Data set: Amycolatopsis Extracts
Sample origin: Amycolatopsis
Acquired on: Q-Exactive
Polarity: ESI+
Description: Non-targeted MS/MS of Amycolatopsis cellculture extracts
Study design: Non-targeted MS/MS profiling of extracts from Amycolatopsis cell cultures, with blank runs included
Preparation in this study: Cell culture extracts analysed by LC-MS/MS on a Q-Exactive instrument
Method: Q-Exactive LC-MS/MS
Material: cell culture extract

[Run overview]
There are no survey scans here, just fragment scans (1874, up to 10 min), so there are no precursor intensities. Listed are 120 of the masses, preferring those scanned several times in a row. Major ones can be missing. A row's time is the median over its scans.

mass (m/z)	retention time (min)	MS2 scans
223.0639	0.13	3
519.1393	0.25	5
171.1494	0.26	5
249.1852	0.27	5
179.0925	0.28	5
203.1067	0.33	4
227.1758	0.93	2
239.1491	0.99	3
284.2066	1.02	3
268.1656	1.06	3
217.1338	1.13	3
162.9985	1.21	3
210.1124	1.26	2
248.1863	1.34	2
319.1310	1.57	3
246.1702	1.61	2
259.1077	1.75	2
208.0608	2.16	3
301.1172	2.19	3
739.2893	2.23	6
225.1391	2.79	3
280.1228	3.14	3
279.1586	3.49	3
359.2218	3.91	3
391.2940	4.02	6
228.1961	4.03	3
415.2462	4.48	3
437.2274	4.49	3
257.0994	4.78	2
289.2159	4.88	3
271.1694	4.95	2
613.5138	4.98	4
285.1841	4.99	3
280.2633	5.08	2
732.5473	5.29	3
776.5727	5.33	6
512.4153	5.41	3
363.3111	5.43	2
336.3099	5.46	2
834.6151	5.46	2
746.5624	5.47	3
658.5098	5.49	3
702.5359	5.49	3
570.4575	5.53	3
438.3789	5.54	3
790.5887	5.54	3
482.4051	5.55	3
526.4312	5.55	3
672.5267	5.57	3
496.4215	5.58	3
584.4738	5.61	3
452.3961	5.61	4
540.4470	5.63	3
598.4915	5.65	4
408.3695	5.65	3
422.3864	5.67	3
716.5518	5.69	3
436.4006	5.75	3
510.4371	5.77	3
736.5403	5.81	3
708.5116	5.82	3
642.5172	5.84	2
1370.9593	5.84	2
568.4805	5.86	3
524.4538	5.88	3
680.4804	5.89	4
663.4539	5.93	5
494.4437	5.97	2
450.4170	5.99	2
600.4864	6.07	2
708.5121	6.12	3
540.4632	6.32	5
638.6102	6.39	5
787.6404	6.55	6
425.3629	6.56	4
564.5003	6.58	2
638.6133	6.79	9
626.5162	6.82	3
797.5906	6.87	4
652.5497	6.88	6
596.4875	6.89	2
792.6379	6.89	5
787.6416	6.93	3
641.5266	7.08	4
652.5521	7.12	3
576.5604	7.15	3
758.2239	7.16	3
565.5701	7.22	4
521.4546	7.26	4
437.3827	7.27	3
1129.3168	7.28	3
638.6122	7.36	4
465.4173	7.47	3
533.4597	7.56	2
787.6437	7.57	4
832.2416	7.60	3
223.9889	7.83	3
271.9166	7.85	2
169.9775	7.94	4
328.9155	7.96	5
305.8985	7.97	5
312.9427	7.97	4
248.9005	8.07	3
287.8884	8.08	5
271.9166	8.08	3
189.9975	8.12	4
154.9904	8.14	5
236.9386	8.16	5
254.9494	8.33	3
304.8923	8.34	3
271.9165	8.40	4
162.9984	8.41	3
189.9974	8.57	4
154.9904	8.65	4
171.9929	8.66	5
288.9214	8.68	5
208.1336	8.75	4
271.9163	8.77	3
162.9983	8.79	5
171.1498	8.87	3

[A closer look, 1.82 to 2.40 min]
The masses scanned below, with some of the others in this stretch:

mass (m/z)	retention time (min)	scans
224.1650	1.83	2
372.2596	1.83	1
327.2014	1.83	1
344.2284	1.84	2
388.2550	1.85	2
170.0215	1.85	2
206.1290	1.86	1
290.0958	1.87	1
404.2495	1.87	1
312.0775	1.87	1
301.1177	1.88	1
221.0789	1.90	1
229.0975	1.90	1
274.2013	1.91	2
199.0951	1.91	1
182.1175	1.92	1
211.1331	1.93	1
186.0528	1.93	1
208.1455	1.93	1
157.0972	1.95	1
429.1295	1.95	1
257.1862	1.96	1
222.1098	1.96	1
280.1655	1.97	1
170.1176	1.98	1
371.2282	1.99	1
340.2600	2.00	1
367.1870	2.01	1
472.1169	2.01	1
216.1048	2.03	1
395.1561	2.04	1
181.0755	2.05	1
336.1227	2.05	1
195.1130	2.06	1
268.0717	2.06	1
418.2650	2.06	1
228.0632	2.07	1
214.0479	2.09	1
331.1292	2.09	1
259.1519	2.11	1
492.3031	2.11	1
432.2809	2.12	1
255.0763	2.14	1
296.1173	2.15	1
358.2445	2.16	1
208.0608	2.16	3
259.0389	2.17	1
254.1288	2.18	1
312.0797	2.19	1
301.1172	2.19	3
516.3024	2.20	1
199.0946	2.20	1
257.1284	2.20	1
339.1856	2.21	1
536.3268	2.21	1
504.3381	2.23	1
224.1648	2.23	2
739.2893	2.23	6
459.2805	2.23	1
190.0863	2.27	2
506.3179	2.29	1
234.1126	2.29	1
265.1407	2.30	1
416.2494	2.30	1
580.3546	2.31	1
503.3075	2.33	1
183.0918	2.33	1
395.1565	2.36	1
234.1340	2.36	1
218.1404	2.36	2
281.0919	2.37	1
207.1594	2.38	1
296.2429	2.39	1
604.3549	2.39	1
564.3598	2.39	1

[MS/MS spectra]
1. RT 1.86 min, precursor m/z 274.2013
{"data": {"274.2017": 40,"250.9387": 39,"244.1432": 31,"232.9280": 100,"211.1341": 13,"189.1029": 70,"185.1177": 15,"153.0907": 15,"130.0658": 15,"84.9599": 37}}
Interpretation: No confident formula. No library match.

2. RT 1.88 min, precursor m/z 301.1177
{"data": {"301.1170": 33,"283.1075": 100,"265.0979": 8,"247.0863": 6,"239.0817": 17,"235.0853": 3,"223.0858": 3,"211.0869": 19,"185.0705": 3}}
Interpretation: [M+H]+ of C16H16N2O4; best candidate, uncertain: 3,4,5-trihydroxy-1-(9H-pyrido[3,4-b]indol-1-yl)pentan-1-one, O=C(CC(O)C(O)CO)c1nccc2c1[nH]c1ccccc12. Confidence 0.64. Class: Harmala alkaloids.
Ranked candidates for C16H16N2O4 [M+H]+: 3,4,5-trihydroxy-1-(9H-pyrido[3,4-b]indol-1-yl)pentan-1-one, O=C(CC(O)C(O)CO)c1nccc2c1[nH]c1ccccc12, p=0.64; 3,4,5-trihydroxy-2-(9H-pyrido[3,4-b]indol-1-yl)pentanal, O=CC(c1nccc2c1[nH]c1ccccc12)C(O)C(O)CO, p=0.03; not listed, p=0.33
Assigned peaks: 211.0869 C13H11N2O+; 239.0817 C14H11N2O2+; 247.0863 C16H11N2O+; 265.0979 C16H13N2O2+; 283.1075 C16H15N2O3+; 301.1170 C16H17N2O4+ (precursor)

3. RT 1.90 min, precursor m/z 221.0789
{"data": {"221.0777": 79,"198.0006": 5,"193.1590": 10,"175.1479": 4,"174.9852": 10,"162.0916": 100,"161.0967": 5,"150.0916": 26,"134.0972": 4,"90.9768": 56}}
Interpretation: Composition C10H14NaO4+; not identified further. Another ion of the same compound would help confirm this. Much of the strong signal is not assigned to this ion.

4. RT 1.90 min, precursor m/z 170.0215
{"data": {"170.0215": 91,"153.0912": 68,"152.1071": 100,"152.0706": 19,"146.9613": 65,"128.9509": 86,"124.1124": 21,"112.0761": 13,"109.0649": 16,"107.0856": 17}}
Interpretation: No confident formula. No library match.

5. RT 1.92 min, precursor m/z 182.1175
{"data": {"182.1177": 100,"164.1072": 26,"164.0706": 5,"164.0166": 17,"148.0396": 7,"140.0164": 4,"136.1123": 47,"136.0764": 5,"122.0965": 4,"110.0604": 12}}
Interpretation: Likely formula C10H15NO2 ([M+H]+, ion C10H16NO2+). Confidence 0.82.
Assigned peaks: 110.0604 C6H8NO+; 122.0965 C8H12N+; 136.0764 C8H10NO+; 136.1123 C9H14N+; 164.1072 C10H14NO+; 182.1177 C10H16NO2+ (precursor)

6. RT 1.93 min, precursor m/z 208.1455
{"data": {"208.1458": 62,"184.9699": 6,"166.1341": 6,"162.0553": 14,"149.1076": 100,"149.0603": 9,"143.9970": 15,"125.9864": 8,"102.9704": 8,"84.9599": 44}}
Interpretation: Best ion formula, uncertain: C11H18N3O+. Another ion of the same compound would help confirm this. Confidence 0.61.
Assigned peaks: 149.1076 C9H13N2+; 166.1341 C9H16N3+; 208.1458 C11H18N3O+ (precursor)

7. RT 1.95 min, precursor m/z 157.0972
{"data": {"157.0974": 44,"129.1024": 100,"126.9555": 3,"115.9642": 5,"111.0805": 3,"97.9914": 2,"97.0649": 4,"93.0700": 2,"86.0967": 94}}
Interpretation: Likely formula C7H12N2O2 ([M+H]+, ion C7H13N2O2+). Confidence 0.70.
Ranked candidates: 5-isobutylhydantoin, CC(C)CC1NC(=O)NC1=O as [M+H]+, p=0.13; 5-butan-2-ylimidazolidine-2,4-dione, CCC(C)C1NC(=O)NC1=O as [M+H]+, p=0.05; CC(C)CC(NC(N)=O)C(=O)O as [M+H-H2O]+, p=0.04; not listed, p=0.78
Assigned peaks: 86.0967 C5H12N+; 97.0649 C6H9O+; 129.1024 C6H13N2O+; 157.0974 C7H13N2O2+ (precursor)

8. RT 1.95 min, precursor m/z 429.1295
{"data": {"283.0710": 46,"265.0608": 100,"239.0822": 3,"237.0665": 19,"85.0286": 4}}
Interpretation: Best ion formula, uncertain: C21H21N2O8+. Confidence 0.88.
Assigned peaks: 237.0665 C14H9N2O2+; 265.0608 C15H9N2O3+; 283.0710 C15H11N2O4+

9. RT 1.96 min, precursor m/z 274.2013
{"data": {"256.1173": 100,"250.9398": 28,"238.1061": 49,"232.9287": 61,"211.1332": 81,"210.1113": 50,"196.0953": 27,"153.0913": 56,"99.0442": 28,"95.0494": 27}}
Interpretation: Best ion formula, uncertain: C14H28NO4+.

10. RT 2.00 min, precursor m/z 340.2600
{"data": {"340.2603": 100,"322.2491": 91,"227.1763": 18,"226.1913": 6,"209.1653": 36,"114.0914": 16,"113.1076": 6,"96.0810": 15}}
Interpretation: Likely O=C1CCCCCNC(=O)CCCCCNC(=O)CCCCCN1 (C18H33N3O3, [M+H]+). Confidence 0.75. Class: Lactams.
Ranked candidates for C18H33N3O3 [M+H]+: O=C1CCCCCNC(=O)CCCCCNC(=O)CCCCCN1, p=0.75; not listed, p=0.25
Assigned peaks: 96.0810 C6H10N+; 113.1076 C6H13N2+; 114.0914 C6H12NO+; 209.1653 C12H21N2O+; 226.1913 C12H24N3O+; 227.1763 C12H23N2O2+; 322.2491 C18H32N3O2+; 340.2603 C18H34N3O3+ (precursor)

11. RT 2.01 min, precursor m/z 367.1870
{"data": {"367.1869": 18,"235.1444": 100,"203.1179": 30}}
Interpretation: Best ion formula, uncertain: C18H27N2O6+. Confidence 0.89.
Ranked candidates for C18H26N2O6 [M+H]+: CCCCCCC#Cc1c(C)n(C2OC(CO)C(O)C2O)c(=O)[nH]c1=O, p=0.26; not listed, p=0.74
Assigned peaks: 203.1179 C12H15N2O+; 235.1444 C13H19N2O2+; 367.1869 C18H27N2O6+ (precursor)

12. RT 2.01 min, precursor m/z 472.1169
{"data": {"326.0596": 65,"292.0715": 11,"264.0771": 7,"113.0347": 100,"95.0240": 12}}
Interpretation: Mass differences fit C6H10O4 to 326.0596. Low-mass fragments fit 113.0347 C4H5N2O2+, 95.0240 C4H3N2O+. No confident formula. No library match.

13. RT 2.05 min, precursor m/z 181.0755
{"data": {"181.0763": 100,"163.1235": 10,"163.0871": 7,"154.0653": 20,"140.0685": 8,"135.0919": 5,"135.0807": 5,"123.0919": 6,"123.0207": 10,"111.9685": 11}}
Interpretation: Mass differences fit HCN to 154.0653. Low-mass fragments fit 135.0807 C9H11O+. No confident formula. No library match.

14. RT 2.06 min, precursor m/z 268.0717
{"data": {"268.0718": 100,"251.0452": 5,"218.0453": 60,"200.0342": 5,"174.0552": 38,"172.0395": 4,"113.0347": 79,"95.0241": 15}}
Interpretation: Best ion formula, uncertain: C14H10N3O3+. Confidence 0.51.
Ranked candidates for C14H9N3O3 [M+H]+: N#Cc1cccc2c1CC(OC(=O)c1ncc[nH]1)C2=O, p=0.12; not listed, p=0.88
Assigned peaks: 95.0241 C4H3N2O+; 113.0347 C4H5N2O2+; 172.0395 C10H6NO2+; 174.0552 C10H8NO2+; 200.0342 C11H6NO3+; 268.0718 C14H10N3O3+ (precursor)

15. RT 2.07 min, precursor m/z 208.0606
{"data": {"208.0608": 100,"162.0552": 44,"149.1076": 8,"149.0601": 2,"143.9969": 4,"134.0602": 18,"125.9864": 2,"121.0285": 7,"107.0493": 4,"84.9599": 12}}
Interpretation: Likely formula C10H9NO4 ([M+H]+, ion C10H10NO4+). Confidence 0.74.
Assigned peaks: 107.0493 C7H7O+; 121.0285 C7H5O2+; 134.0602 C8H8NO+; 149.0601 C9H9O2+; 162.0552 C9H8NO2+; 208.0608 C10H10NO4+ (precursor)

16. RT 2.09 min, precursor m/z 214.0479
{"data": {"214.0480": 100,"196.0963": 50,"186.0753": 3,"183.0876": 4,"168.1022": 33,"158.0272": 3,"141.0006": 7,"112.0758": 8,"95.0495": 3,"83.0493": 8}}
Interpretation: Low-mass fragments fit 95.0495 C6H7O+, 83.0493 C5H7O+. No confident formula. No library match.

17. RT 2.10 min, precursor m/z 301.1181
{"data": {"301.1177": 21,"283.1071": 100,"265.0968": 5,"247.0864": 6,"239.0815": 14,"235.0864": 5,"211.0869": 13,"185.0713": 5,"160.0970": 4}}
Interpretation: [M+H]+ of C16H16N2O4; best candidate, uncertain: 3,4,5-trihydroxy-1-(9H-pyrido[3,4-b]indol-1-yl)pentan-1-one, O=C(CC(O)C(O)CO)c1nccc2c1[nH]c1ccccc12. Confidence 0.64. Class: Harmala alkaloids.
Ranked candidates for C16H16N2O4 [M+H]+: 3,4,5-trihydroxy-1-(9H-pyrido[3,4-b]indol-1-yl)pentan-1-one, O=C(CC(O)C(O)CO)c1nccc2c1[nH]c1ccccc12, p=0.64; 3,4,5-trihydroxy-2-(9H-pyrido[3,4-b]indol-1-yl)pentanal, O=CC(c1nccc2c1[nH]c1ccccc12)C(O)C(O)CO, p=0.03; not listed, p=0.33
Assigned peaks: 185.0713 C11H9N2O+; 211.0869 C13H11N2O+; 235.0864 C15H11N2O+; 239.0815 C14H11N2O2+; 247.0864 C16H11N2O+; 265.0968 C16H13N2O2+; 283.1071 C16H15N2O3+; 301.1177 C16H17N2O4+ (precursor)

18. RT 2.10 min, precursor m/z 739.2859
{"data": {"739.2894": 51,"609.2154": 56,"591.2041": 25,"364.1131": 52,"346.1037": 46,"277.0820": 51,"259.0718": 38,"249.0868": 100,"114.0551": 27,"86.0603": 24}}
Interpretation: Tentatively Amychelin, O=CN(O)CCCC(NC(=O)C(CO)NC(=O)C(CO)NC(=O)C(CO)NC(=O)C1COC(c2ccccc2O)=N1)C(=O)NC1CCCN(O)C1=O or a related isomer (C30H42N8O14, [M+H]+). Confidence 0.52. Class: Carboxylic acids and derivatives.
Ranked candidates for C30H42N8O14 [M+H]+: Amychelin, O=CN(O)CCCC(NC(=O)C(CO)NC(=O)C(CO)NC(=O)C(CO)NC(=O)C1COC(c2ccccc2O)=N1)C(=O)NC1CCCN(O)C1=O, p=0.42; not listed, p=0.58
Assigned peaks: 86.0603 C4H8NO+; 114.0551 C5H8NO2+; 249.0868 C12H13N2O4+; 739.2894 C30H43N8O14+ (precursor)

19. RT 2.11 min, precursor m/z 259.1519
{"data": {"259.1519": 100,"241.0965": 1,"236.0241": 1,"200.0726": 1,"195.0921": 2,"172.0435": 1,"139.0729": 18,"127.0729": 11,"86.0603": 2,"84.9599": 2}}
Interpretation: Low-mass fragments fit 86.0603 C4H8NO+. No confident formula. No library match.

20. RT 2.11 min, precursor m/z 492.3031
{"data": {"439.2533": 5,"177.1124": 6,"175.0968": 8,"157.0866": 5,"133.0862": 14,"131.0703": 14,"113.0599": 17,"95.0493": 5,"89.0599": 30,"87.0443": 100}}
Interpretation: Tentatively OCCOCCOCCOCCOCCOOCCOCCOCCOCCOCCO or a related isomer (C20H42O12, [M+NH4]+). Confidence 0.52. Class: Organooxygen compounds.
Ranked candidates for C20H42O12 [M+NH4]+: OCCOCCOCCOCCOCCOOCCOCCOCCOCCOCCO, p=0.20; not listed, p=0.80
Assigned peaks: 87.0443 C4H7O2+; 89.0599 C4H9O2+; 95.0493 C6H7O+; 113.0599 C6H9O2+; 131.0703 C6H11O3+; 133.0862 C6H13O3+; 157.0866 C8H13O3+; 175.0968 C8H15O4+; 177.1124 C8H17O4+; 439.2533 C20H39O10+

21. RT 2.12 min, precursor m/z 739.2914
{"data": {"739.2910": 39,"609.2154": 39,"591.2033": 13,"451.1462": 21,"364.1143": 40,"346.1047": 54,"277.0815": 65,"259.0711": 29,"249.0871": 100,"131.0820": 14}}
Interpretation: Tentatively Amychelin, O=CN(O)CCCC(NC(=O)C(CO)NC(=O)C(CO)NC(=O)C(CO)NC(=O)C1COC(c2ccccc2O)=N1)C(=O)NC1CCCN(O)C1=O or a related isomer (C30H42N8O14, [M+H]+). Confidence 0.51. Class: Carboxylic acids and derivatives.
Ranked candidates for C30H42N8O14 [M+H]+: Amychelin, O=CN(O)CCCC(NC(=O)C(CO)NC(=O)C(CO)NC(=O)C(CO)NC(=O)C1COC(c2ccccc2O)=N1)C(=O)NC1CCCN(O)C1=O, p=0.42; not listed, p=0.58
Assigned peaks: 131.0820 C5H11N2O2+; 249.0871 C12H13N2O4+; 259.0711 C13H11N2O4+; 277.0815 C13H13N2O5+; 739.2910 C30H43N8O14+ (precursor)

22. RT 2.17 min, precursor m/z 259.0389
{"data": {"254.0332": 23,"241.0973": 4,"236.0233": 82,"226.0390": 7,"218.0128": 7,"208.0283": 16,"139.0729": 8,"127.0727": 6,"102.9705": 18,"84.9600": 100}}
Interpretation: Reads as calcium adduct ion (CaC11H11N2O3+). Confidence 0.64.

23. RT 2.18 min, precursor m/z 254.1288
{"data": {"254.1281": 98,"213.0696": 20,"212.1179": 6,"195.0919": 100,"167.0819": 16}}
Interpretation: Likely formula C15H15N3O ([M+H]+, ion C15H16N3O+). Confidence 0.73.
Assigned peaks: 195.0919 C13H11N2+; 212.1179 C13H14N3+; 254.1281 C15H16N3O+ (precursor)

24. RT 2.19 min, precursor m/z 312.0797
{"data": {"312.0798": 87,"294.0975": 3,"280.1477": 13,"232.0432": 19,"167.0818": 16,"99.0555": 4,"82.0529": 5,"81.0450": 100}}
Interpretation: Best ion formula, uncertain: C16H14N3O2S+. Confidence 0.68.
Assigned peaks: 81.0450 C4H5N2+; 232.0432 C12H10NO2S+; 312.0798 C16H14N3O2S+ (precursor)

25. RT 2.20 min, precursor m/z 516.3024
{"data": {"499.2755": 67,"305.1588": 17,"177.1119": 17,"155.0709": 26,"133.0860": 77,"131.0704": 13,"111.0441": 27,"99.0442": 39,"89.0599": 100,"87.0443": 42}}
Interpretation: Best ion formula, uncertain: C22H46NO12+. Confidence 0.69.
Ranked candidates for C22H42O12 [M+NH4]+: OCCOCCOCCOCCOC1COC2C(OCCOCCOCCOCCO)COC12, p=0.28; O=C(CCCCC(=O)OCCOCCOCCOCCO)OCCOCCOCCOCCO, p=0.06; OCCOCCOCCOCCOCCOC1COC2C(OCCOCCOCCO)COC12 (in silico), p=0.03; not listed, p=0.63
Assigned peaks: 87.0443 C4H7O2+; 89.0599 C4H9O2+; 99.0442 C5H7O2+; 111.0441 C6H7O2+; 131.0704 C6H11O3+; 133.0860 C6H13O3+; 155.0709 C8H11O3+; 177.1119 C8H17O4+; 499.2755 C22H43O12+

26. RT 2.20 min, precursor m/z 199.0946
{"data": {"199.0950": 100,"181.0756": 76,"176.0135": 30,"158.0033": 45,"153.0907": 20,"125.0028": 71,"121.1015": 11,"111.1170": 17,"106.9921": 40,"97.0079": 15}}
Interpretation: Best ion formula, uncertain: C8H16NaO4+. Much of the strong signal is not assigned to this ion.

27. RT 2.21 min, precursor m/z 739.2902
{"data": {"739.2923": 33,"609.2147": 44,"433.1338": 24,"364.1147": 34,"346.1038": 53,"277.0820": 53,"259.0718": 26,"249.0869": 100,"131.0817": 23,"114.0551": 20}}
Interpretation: Tentatively Amychelin, O=CN(O)CCCC(NC(=O)C(CO)NC(=O)C(CO)NC(=O)C(CO)NC(=O)C1COC(c2ccccc2O)=N1)C(=O)NC1CCCN(O)C1=O or a related isomer (C30H42N8O14, [M+H]+). Confidence 0.52. Class: Carboxylic acids and derivatives.
Ranked candidates for C30H42N8O14 [M+H]+: Amychelin, O=CN(O)CCCC(NC(=O)C(CO)NC(=O)C(CO)NC(=O)C(CO)NC(=O)C1COC(c2ccccc2O)=N1)C(=O)NC1CCCN(O)C1=O, p=0.42; not listed, p=0.58
Assigned peaks: 114.0551 C5H8NO2+; 131.0817 C5H11N2O2+; 249.0869 C12H13N2O4+; 277.0820 C13H13N2O5+; 739.2923 C30H43N8O14+ (precursor)

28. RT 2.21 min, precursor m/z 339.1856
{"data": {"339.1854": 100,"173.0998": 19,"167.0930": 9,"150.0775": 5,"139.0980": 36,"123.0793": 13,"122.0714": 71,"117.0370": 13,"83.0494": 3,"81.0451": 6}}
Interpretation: Low-mass fragments fit 81.0451 C4H5N2+. Candidate ion formulas, none certain: C16H27N4O2S+ 0.43. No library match.

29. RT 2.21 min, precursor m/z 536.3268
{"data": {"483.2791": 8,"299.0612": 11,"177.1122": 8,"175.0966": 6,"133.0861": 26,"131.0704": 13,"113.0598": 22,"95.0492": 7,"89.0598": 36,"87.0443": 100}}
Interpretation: Likely formula C22H46O13 ([M+NH4]+, ion C22H50NO13+). Confidence 0.83. Class: Organooxygen compounds.
Assigned peaks: 87.0443 C4H7O2+; 89.0598 C4H9O2+; 95.0492 C6H7O+; 113.0598 C6H9O2+; 131.0704 C6H11O3+; 133.0861 C6H13O3+; 175.0966 C8H15O4+; 177.1122 C8H17O4+; 483.2791 C22H43O11+

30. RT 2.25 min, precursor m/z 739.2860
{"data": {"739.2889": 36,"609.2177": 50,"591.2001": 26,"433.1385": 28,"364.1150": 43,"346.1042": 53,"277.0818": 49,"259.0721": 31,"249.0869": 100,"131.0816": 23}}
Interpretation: Tentatively Amychelin, O=CN(O)CCCC(NC(=O)C(CO)NC(=O)C(CO)NC(=O)C(CO)NC(=O)C1COC(c2ccccc2O)=N1)C(=O)NC1CCCN(O)C1=O or a related isomer (C30H42N8O14, [M+H]+). Confidence 0.52. Class: Carboxylic acids and derivatives.
Ranked candidates for C30H42N8O14 [M+H]+: Amychelin, O=CN(O)CCCC(NC(=O)C(CO)NC(=O)C(CO)NC(=O)C(CO)NC(=O)C1COC(c2ccccc2O)=N1)C(=O)NC1CCCN(O)C1=O, p=0.42; not listed, p=0.58
Assigned peaks: 131.0816 C5H11N2O2+; 249.0869 C12H13N2O4+; 277.0818 C13H13N2O5+; 591.2001 C20H31N8O13+; 739.2889 C30H43N8O14+ (precursor)

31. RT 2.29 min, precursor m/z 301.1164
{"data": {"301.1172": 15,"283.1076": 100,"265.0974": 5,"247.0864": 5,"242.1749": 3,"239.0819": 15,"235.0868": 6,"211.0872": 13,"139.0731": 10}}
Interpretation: [M+H]+ of C16H16N2O4; best candidate, uncertain: 3,4,5-trihydroxy-1-(9H-pyrido[3,4-b]indol-1-yl)pentan-1-one, O=C(CC(O)C(O)CO)c1nccc2c1[nH]c1ccccc12. Confidence 0.63. Class: Harmala alkaloids.
Ranked candidates for C16H16N2O4 [M+H]+: 3,4,5-trihydroxy-1-(9H-pyrido[3,4-b]indol-1-yl)pentan-1-one, O=C(CC(O)C(O)CO)c1nccc2c1[nH]c1ccccc12, p=0.63; 3,4,5-trihydroxy-2-(9H-pyrido[3,4-b]indol-1-yl)pentanal, O=CC(c1nccc2c1[nH]c1ccccc12)C(O)C(O)CO, p=0.03; not listed, p=0.34
Assigned peaks: 211.0872 C13H11N2O+; 235.0868 C15H11N2O+; 239.0819 C14H11N2O2+; 247.0864 C16H11N2O+; 265.0974 C16H13N2O2+; 283.1076 C16H15N2O3+; 301.1172 C16H17N2O4+ (precursor)

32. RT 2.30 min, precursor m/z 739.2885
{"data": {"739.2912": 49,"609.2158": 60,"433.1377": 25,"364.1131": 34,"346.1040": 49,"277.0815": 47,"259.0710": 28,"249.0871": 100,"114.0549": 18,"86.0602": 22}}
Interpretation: Tentatively Amychelin, O=CN(O)CCCC(NC(=O)C(CO)NC(=O)C(CO)NC(=O)C(CO)NC(=O)C1COC(c2ccccc2O)=N1)C(=O)NC1CCCN(O)C1=O or a related isomer (C30H42N8O14, [M+H]+). Confidence 0.52. Class: Carboxylic acids and derivatives.
Ranked candidates for C30H42N8O14 [M+H]+: Amychelin, O=CN(O)CCCC(NC(=O)C(CO)NC(=O)C(CO)NC(=O)C(CO)NC(=O)C1COC(c2ccccc2O)=N1)C(=O)NC1CCCN(O)C1=O, p=0.42; not listed, p=0.58
Assigned peaks: 86.0602 C4H8NO+; 114.0549 C5H8NO2+; 249.0871 C12H13N2O4+; 259.0710 C13H11N2O4+; 277.0815 C13H13N2O5+; 739.2912 C30H43N8O14+ (precursor)

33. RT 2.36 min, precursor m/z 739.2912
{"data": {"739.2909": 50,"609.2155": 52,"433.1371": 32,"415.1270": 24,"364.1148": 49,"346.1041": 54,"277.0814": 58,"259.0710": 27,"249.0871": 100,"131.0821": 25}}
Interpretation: Tentatively Amychelin, O=CN(O)CCCC(NC(=O)C(CO)NC(=O)C(CO)NC(=O)C(CO)NC(=O)C1COC(c2ccccc2O)=N1)C(=O)NC1CCCN(O)C1=O or a related isomer (C30H42N8O14, [M+H]+). Confidence 0.52. Class: Carboxylic acids and derivatives.
Ranked candidates for C30H42N8O14 [M+H]+: Amychelin, O=CN(O)CCCC(NC(=O)C(CO)NC(=O)C(CO)NC(=O)C(CO)NC(=O)C1COC(c2ccccc2O)=N1)C(=O)NC1CCCN(O)C1=O, p=0.42; not listed, p=0.58
Assigned peaks: 131.0821 C5H11N2O2+; 249.0871 C12H13N2O4+; 259.0710 C13H11N2O4+; 277.0814 C13H13N2O5+; 433.1371 C19H21N4O8+; 739.2909 C30H43N8O14+ (precursor)

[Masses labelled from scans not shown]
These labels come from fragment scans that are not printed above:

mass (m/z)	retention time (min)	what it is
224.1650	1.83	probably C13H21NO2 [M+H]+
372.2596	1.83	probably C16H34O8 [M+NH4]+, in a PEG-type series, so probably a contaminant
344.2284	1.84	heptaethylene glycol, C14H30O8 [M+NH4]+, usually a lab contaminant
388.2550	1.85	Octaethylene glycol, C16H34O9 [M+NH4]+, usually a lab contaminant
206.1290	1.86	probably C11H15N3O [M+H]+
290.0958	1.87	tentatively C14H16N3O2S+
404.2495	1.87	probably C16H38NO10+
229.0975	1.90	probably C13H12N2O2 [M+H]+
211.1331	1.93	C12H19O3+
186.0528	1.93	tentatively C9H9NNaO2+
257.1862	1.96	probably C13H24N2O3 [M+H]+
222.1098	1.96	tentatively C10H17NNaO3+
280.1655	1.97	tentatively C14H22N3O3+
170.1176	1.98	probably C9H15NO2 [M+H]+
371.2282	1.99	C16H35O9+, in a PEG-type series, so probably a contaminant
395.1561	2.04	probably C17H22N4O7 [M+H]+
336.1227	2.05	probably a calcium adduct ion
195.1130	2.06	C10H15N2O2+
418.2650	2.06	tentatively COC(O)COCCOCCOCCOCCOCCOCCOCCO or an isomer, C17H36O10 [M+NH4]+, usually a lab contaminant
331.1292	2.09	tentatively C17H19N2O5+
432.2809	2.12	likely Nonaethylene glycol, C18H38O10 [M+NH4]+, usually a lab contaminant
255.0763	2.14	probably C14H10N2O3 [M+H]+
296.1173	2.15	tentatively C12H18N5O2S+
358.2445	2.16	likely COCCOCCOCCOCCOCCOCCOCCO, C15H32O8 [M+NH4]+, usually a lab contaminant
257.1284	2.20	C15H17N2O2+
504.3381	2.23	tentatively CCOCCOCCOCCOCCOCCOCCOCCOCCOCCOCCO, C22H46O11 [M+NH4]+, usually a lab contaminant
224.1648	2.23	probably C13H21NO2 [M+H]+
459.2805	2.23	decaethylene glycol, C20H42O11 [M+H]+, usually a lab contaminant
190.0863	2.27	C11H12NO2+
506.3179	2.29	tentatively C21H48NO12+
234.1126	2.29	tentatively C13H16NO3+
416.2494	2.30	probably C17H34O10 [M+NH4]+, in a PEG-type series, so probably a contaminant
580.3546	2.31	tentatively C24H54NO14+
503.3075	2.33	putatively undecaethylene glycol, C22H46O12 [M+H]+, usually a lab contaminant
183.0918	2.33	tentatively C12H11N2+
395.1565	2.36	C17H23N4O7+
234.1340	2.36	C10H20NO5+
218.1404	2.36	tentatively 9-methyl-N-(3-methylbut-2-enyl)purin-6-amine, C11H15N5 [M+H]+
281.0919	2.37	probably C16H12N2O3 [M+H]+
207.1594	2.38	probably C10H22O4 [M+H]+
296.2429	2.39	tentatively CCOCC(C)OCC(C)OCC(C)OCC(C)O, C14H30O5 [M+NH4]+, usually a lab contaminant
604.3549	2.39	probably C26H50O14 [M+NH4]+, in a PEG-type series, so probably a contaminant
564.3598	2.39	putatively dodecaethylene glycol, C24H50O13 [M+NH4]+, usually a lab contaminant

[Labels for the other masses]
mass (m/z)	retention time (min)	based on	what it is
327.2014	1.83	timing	probably [M+H]+ of the molecule that gives 344.2284 (heptaethylene glycol), usually a lab contaminant
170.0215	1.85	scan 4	not assigned
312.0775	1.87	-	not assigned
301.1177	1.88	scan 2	tentatively 3,4,5-trihydroxy-1-(9H-pyrido[3,4-b]indol-1-yl)pentan-1-one, C16H16N2O4 [M+H]+
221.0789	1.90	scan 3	probably C10H14NaO4+ (the spectrum may be mixed)
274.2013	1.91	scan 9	tentatively C14H28NO4+
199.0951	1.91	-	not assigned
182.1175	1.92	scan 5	probably C10H15NO2 [M+H]+
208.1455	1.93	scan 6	tentatively C11H18N3O+
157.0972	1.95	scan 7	probably C7H12N2O2 [M+H]+
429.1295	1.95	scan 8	tentatively C21H21N2O8+
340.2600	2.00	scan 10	likely O=C1CCCCCNC(=O)CCCCCNC(=O)CCCCCN1, C18H33N3O3 [M+H]+, usually a lab contaminant
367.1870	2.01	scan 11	tentatively C18H27N2O6+
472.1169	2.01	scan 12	not assigned
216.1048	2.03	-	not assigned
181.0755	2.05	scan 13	not assigned
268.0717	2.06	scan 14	tentatively C14H10N3O3+
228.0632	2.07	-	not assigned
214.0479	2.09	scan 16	not assigned
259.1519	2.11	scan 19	not assigned
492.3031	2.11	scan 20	tentatively OCCOCCOCCOCCOCCOOCCOCCOCCOCCOCCO or an isomer, C20H42O12 [M+NH4]+, usually a lab contaminant
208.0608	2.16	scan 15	probably C10H9NO4 [M+H]+
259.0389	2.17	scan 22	probably a calcium adduct ion
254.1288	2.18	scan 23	probably C15H15N3O [M+H]+
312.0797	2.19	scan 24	tentatively C16H14N3O2S+
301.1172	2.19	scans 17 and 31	tentatively 3,4,5-trihydroxy-1-(9H-pyrido[3,4-b]indol-1-yl)pentan-1-one, C16H16N2O4 [M+H]+
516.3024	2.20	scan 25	tentatively C22H46NO12+, in a PEG-type series, so probably a contaminant
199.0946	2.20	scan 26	tentatively C8H16NaO4+ (the spectrum may be mixed)
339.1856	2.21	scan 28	not assigned
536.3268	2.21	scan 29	probably C22H46O13 [M+NH4]+
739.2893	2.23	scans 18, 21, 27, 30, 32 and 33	tentatively Amychelin or an isomer, C30H42N8O14 [M+H]+
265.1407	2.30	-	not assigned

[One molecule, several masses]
- At 1.84 min, 2 masses probably come from one molecule, heptaethylene glycol (C14H30O8), usually a lab contaminant: 344.2284 [M+NH4]+ and 327.2014 [M+H]+.